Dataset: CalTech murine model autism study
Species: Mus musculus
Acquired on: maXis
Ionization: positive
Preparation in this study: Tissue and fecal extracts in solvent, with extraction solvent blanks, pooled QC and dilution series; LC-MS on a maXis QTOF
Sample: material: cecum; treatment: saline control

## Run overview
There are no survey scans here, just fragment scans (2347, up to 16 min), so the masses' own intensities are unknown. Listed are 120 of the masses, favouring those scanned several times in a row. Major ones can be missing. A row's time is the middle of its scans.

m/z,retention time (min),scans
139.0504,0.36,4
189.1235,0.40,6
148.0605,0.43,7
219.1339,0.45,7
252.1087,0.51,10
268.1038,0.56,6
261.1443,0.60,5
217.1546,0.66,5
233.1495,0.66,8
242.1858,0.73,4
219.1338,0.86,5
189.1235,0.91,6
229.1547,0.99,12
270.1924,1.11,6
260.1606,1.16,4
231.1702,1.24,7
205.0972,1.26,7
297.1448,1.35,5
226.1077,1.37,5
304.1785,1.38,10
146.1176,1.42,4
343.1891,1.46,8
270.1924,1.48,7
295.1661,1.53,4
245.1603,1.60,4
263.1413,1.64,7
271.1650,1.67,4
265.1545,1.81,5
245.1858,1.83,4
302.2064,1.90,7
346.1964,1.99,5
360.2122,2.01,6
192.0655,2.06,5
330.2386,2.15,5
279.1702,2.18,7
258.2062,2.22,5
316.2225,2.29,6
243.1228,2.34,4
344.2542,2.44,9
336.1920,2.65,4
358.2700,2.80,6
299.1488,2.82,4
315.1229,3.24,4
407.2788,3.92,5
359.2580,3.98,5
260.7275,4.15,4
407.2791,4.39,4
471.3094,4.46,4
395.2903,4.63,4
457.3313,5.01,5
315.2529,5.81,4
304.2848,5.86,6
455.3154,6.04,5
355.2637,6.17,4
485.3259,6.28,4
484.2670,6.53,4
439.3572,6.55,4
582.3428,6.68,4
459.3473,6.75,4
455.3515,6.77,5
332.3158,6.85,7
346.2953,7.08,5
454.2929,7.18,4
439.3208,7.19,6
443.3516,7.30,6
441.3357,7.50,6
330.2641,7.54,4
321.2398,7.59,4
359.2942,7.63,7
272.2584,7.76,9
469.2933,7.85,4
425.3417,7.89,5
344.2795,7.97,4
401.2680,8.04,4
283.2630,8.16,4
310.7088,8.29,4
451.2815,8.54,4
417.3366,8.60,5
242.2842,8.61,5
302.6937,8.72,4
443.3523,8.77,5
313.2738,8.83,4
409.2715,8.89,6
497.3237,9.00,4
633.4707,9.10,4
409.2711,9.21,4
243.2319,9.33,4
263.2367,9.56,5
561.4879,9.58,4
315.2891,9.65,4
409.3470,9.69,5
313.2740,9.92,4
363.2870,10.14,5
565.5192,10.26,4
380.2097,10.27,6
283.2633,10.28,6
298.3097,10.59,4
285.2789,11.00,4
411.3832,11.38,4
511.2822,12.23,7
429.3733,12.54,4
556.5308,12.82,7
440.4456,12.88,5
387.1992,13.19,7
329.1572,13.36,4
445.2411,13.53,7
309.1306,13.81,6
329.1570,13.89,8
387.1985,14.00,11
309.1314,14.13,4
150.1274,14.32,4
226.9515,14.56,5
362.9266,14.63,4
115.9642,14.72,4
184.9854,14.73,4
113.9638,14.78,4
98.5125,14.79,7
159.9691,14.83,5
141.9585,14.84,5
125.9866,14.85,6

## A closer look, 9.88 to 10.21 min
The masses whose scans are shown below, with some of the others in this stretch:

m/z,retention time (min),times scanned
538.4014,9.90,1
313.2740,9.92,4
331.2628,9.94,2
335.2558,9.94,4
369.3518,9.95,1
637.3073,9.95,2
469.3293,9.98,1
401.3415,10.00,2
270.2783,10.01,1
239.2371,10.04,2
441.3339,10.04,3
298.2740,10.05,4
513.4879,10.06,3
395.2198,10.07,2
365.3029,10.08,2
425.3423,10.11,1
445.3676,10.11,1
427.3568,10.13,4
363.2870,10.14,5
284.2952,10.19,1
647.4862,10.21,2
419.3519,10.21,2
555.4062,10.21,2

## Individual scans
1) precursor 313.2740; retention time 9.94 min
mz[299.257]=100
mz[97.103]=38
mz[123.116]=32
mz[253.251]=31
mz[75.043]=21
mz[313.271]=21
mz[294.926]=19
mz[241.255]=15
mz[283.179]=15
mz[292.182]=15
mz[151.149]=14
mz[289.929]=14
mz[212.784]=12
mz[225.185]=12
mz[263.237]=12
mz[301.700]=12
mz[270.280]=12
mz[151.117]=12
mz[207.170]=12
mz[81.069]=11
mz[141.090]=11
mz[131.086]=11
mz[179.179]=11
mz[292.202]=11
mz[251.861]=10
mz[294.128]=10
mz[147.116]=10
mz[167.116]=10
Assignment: Best ion formula, uncertain: C19H37O3+.

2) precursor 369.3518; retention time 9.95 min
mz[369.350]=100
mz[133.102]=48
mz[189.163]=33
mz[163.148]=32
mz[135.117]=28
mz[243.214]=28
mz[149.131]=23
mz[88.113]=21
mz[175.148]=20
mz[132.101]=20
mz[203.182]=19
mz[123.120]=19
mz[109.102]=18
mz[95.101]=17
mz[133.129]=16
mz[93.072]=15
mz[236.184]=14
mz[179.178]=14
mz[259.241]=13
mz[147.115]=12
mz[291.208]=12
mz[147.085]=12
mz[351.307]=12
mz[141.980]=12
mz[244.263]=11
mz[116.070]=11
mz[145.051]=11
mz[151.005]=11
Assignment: Best ion formula, uncertain: C27H45+.

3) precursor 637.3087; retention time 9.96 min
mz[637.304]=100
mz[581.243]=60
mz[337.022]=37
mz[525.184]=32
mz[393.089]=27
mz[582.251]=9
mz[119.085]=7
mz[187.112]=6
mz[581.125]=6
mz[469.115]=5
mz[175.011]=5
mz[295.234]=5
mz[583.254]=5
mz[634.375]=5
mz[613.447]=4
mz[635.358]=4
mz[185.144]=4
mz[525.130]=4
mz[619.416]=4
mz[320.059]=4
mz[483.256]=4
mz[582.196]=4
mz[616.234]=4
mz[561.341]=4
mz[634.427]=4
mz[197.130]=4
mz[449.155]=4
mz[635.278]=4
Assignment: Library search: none. No confident formula. Small ions: 119.085 C9H11+.

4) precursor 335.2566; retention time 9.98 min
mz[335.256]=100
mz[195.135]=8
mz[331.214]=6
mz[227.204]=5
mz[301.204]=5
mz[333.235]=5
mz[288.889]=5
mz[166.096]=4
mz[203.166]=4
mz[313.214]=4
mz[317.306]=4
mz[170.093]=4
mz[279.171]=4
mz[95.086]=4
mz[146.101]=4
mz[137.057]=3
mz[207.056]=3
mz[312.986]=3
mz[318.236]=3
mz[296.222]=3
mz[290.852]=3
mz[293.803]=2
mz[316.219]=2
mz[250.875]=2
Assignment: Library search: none. No confident formula. Small ions: 95.086 C7H11+.

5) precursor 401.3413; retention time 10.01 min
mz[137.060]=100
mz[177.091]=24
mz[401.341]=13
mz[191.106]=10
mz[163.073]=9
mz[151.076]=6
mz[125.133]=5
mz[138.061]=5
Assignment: Composition C27H45O2+; not identified further. Confidence 0.99.
Peak formulas, by exact mass: 401.341 C27H45O2+ precursor | 191.106 C12H15O2+ | 177.091 C11H13O2+ | 151.076 C9H11O2+ | 137.060 C8H9O2+ | 125.133 C9H17+

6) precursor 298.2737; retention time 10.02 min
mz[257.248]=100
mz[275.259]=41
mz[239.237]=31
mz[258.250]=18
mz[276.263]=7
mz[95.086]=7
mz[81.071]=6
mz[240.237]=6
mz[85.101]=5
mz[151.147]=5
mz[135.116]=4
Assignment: Composition C18H36NO2+; not identified further. This scan alone may not settle the call. Confidence 0.93.
Peak formulas, by exact mass: 257.248 C16H33O2+ (loss of C2H3N) | 239.237 C16H31O+ (loss of C2H5NO) | 151.147 C11H19+ | 135.116 C10H15+ | 95.086 C7H11+ | 85.101 C6H13+ | 81.071 C6H9+

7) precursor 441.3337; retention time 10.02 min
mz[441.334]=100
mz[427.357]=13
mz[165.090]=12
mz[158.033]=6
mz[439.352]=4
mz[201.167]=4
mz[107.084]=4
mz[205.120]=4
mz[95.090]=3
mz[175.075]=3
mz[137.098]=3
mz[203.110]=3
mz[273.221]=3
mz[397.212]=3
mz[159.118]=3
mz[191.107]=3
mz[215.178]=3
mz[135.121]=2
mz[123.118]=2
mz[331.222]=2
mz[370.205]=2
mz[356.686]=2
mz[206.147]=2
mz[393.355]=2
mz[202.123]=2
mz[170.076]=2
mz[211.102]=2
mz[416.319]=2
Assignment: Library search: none. No confident formula.

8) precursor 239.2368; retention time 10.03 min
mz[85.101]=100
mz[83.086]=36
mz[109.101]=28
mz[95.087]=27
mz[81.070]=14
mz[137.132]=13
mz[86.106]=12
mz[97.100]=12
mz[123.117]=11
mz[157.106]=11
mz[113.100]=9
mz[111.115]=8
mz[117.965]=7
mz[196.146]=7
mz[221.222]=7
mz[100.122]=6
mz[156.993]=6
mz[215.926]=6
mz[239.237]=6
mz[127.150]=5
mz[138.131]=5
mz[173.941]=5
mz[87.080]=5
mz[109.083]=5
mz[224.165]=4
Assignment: Ion C16H31O+, likely [M+H-H2O]+ of C16H32O2; structure open. This scan alone may not settle the call. Confidence 0.73.
Candidates for C16H32O2 [M+H-H2O]+, with the chance of each: Palmitic acid, CCCCCCCCCCCCCCCC(=O)O (0.26) | 2,3-dimethyltetradecanoic acid, CCCCCCCCCCCC(C)C(C)C(=O)O (0.06) | 3,5-dimethyl-tetradecanoic acid, CCCCCCCCCC(C)CC(C)CC(=O)O (0.03) | something else (0.65)
Peak formulas, by exact mass: 239.237 C16H31O+ precursor | 137.132 C10H17+ | 123.117 C9H15+ | 109.101 C8H13+ | 97.100 C7H13+ | 87.080 C5H11O+ | 85.101 C6H13+ | 83.086 C6H11+ | 81.070 C6H9+

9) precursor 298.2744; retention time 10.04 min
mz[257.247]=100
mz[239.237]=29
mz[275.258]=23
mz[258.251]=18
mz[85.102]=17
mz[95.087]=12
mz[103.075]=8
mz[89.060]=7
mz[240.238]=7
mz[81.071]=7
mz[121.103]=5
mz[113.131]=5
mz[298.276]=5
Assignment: Best ion formula, uncertain: C18H36NO2+. This scan alone may not settle the call. Confidence 0.88.
Peak formulas, by exact mass: 298.276 C18H36NO2+ precursor | 257.247 C16H33O2+ (loss of C2H3N) | 239.237 C16H31O+ (loss of C2H5NO) | 103.075 C5H11O2+ | 85.102 C6H13+

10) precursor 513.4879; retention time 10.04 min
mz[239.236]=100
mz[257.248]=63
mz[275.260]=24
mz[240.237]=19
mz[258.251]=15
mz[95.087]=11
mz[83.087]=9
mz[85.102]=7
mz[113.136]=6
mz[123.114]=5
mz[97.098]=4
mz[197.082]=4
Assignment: Appears at about the same time as scan 8, and the two masses fit one molecule, C16H32O2, as [M+H-H2O]+ there and [2M+H]+ here. So this ion is probably C32H65O4+.
Peak formulas, by exact mass: 257.248 C16H33O2+ | 239.236 C16H31O+ | 85.102 C6H13+

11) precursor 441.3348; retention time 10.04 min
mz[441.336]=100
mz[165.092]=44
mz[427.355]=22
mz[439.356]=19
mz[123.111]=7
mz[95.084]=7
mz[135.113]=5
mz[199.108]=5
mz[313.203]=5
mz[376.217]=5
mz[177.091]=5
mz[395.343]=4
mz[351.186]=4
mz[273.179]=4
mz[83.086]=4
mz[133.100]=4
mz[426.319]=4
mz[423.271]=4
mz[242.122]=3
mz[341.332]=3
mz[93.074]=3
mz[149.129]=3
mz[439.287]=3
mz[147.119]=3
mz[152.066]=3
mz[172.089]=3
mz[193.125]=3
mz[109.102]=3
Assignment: Best ion formula, uncertain: C29H45O3+. This scan alone may not settle the call.

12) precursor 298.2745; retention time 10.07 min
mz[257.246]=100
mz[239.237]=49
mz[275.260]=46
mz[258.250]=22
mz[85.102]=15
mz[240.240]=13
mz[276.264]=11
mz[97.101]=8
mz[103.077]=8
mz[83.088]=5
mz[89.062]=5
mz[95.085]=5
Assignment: Best ion formula, uncertain: C18H36NO2+. This scan alone may not settle the call. Confidence 0.88.
Peak formulas, by exact mass: 257.246 C16H33O2+ (loss of C2H3N) | 239.237 C16H31O+ (loss of C2H5NO) | 97.101 C7H13+ | 95.085 C7H11+ | 85.102 C6H13+

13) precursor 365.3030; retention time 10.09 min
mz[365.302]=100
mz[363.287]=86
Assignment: Composition C21H42NaO3+; not identified further. This ion alone may not settle the call.

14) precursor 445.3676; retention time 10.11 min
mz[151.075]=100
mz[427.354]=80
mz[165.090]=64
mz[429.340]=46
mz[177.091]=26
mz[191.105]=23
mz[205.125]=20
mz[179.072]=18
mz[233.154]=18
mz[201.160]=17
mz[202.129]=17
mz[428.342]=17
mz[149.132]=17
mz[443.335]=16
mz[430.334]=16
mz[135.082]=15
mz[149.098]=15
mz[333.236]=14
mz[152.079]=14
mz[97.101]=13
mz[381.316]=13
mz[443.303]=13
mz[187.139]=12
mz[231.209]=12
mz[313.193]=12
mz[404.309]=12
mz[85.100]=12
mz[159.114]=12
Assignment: Best ion formula, uncertain: C29H49O3+.

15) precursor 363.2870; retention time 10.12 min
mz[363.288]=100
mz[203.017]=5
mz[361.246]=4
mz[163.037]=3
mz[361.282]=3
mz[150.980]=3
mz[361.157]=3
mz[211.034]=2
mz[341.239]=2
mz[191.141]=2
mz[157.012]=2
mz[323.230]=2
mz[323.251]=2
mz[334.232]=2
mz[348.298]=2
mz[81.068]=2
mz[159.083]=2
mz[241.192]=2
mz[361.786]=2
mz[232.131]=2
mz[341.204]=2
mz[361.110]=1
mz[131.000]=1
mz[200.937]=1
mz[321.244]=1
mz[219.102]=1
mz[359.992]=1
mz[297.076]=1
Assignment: Composition C21H40NaO3+; not identified further. This ion alone may not settle the call.

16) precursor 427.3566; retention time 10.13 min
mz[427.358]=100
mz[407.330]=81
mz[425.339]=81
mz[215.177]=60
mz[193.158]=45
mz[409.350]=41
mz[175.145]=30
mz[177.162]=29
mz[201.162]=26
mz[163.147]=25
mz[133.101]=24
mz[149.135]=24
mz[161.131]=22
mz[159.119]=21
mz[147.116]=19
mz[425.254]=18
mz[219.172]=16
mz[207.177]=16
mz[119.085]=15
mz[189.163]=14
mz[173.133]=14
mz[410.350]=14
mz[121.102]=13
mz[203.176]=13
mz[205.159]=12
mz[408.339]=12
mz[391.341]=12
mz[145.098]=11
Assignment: Composition C29H47O2+; not identified further. This scan alone may not settle the call.

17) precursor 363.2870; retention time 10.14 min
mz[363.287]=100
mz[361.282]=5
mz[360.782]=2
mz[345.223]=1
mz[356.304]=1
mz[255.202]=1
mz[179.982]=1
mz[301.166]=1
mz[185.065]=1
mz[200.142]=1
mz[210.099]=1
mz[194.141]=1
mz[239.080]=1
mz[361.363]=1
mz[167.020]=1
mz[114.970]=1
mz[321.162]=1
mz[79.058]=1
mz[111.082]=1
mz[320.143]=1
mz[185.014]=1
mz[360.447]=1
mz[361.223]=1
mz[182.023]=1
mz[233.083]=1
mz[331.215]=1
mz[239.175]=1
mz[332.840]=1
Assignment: Composition C21H40NaO3+; not identified further. This ion alone may not settle the call.

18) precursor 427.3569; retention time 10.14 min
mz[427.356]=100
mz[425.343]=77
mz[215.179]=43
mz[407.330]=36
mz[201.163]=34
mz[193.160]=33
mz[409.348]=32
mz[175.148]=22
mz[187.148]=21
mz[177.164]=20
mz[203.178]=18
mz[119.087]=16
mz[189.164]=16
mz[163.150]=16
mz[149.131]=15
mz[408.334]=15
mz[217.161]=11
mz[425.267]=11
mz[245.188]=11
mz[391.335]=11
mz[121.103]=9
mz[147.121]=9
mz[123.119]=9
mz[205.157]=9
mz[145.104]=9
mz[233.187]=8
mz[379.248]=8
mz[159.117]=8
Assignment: Ion C29H47O2+, likely [M+H]+ of C29H46O2; structure open.

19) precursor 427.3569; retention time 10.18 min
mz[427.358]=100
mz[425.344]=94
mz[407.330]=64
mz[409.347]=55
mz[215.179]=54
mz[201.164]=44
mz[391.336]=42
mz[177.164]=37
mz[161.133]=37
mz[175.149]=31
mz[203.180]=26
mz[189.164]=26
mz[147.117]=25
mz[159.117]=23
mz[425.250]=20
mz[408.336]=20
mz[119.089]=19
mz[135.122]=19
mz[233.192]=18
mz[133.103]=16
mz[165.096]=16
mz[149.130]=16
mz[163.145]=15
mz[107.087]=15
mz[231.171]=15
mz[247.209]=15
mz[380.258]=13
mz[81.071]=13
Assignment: Ion C29H47O2+, likely [M+H]+ of C29H46O2; structure open.

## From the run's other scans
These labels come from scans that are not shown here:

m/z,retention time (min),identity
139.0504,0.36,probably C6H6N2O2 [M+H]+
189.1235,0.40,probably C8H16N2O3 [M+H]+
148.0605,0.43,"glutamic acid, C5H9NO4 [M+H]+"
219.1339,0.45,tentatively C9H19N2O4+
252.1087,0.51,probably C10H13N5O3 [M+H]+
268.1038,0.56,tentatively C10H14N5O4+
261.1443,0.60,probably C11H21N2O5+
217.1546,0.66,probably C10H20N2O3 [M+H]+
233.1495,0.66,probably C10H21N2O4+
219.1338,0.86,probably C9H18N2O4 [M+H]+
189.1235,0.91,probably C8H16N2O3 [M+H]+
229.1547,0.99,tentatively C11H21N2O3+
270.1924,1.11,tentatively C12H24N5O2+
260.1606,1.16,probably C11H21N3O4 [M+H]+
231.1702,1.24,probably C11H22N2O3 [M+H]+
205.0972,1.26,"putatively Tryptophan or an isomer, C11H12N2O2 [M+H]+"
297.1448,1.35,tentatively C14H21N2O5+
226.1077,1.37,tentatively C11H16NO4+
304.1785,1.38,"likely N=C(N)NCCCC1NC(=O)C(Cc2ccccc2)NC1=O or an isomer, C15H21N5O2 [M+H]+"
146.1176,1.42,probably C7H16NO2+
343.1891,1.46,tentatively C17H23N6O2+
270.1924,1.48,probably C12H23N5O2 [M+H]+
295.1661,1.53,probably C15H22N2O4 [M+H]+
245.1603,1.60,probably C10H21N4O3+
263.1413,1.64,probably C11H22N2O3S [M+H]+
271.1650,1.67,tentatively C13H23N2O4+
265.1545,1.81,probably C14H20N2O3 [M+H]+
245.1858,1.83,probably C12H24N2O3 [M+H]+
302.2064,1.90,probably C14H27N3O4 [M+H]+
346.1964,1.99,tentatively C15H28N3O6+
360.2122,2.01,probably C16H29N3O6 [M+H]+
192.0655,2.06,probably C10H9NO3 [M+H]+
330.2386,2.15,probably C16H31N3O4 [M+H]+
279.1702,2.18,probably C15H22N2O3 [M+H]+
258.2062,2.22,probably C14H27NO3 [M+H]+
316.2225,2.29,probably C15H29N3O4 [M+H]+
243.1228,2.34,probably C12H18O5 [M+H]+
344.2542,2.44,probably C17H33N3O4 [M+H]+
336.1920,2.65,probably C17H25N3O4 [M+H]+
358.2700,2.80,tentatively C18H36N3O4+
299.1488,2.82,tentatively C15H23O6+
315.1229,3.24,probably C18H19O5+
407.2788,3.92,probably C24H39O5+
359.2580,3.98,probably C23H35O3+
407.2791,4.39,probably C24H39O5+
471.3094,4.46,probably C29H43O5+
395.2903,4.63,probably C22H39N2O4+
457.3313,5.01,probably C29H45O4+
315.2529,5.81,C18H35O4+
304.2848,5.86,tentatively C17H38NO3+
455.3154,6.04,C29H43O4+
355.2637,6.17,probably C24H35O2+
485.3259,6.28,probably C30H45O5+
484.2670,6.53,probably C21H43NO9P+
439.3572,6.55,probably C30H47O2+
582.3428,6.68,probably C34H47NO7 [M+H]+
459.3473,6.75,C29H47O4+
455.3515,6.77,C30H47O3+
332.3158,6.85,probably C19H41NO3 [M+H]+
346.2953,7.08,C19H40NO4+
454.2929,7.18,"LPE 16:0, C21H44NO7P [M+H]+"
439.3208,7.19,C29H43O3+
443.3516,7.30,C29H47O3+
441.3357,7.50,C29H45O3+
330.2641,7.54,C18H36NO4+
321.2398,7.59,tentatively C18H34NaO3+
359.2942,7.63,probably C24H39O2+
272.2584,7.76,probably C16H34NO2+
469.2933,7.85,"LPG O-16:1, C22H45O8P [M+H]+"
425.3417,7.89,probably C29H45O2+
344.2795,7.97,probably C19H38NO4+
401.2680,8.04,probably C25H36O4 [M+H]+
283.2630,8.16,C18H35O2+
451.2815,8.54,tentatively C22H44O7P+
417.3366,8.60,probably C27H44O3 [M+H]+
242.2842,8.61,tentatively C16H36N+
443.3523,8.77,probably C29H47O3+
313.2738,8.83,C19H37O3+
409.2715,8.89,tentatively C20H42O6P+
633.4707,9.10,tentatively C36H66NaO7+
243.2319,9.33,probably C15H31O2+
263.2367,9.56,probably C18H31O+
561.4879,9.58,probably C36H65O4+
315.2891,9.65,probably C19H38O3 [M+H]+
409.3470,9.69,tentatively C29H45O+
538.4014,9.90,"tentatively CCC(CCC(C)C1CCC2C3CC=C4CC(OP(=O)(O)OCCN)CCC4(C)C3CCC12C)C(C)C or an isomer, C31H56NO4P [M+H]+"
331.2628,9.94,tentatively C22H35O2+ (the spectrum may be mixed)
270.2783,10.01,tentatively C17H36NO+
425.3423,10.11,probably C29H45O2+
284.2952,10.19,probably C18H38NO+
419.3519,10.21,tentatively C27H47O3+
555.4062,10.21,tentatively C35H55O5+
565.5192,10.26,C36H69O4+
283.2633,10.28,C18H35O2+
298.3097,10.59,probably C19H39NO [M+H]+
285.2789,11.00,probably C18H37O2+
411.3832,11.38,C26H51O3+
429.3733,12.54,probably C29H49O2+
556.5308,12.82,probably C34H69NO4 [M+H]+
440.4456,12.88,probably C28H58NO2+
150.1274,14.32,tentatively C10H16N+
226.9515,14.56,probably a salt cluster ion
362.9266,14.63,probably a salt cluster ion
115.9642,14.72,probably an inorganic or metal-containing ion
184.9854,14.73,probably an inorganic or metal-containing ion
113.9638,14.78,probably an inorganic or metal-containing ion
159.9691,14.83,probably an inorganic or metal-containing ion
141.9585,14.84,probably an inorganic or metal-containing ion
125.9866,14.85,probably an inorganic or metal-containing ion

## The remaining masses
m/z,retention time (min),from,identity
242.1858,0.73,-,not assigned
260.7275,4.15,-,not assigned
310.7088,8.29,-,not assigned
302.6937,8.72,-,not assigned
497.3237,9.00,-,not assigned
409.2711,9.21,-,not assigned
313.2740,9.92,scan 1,tentatively C19H37O3+
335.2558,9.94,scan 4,not assigned
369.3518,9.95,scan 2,tentatively C27H45+
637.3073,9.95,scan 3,not assigned
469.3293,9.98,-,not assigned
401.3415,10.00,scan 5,C27H45O2+
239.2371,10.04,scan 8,probably C16H32O2 [M+H-H2O]+
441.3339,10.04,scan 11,tentatively C29H45O3+
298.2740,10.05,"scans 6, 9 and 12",probably C18H36NO2+
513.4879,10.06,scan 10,probably C32H65O4+
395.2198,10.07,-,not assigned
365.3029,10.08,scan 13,probably C21H42NaO3+
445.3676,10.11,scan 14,tentatively C29H49O3+
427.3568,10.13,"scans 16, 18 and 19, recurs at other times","probably C29H46O2 [M+H]+ (perhaps background, or a peak's tail)"
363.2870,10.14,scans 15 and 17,probably C21H40NaO3+
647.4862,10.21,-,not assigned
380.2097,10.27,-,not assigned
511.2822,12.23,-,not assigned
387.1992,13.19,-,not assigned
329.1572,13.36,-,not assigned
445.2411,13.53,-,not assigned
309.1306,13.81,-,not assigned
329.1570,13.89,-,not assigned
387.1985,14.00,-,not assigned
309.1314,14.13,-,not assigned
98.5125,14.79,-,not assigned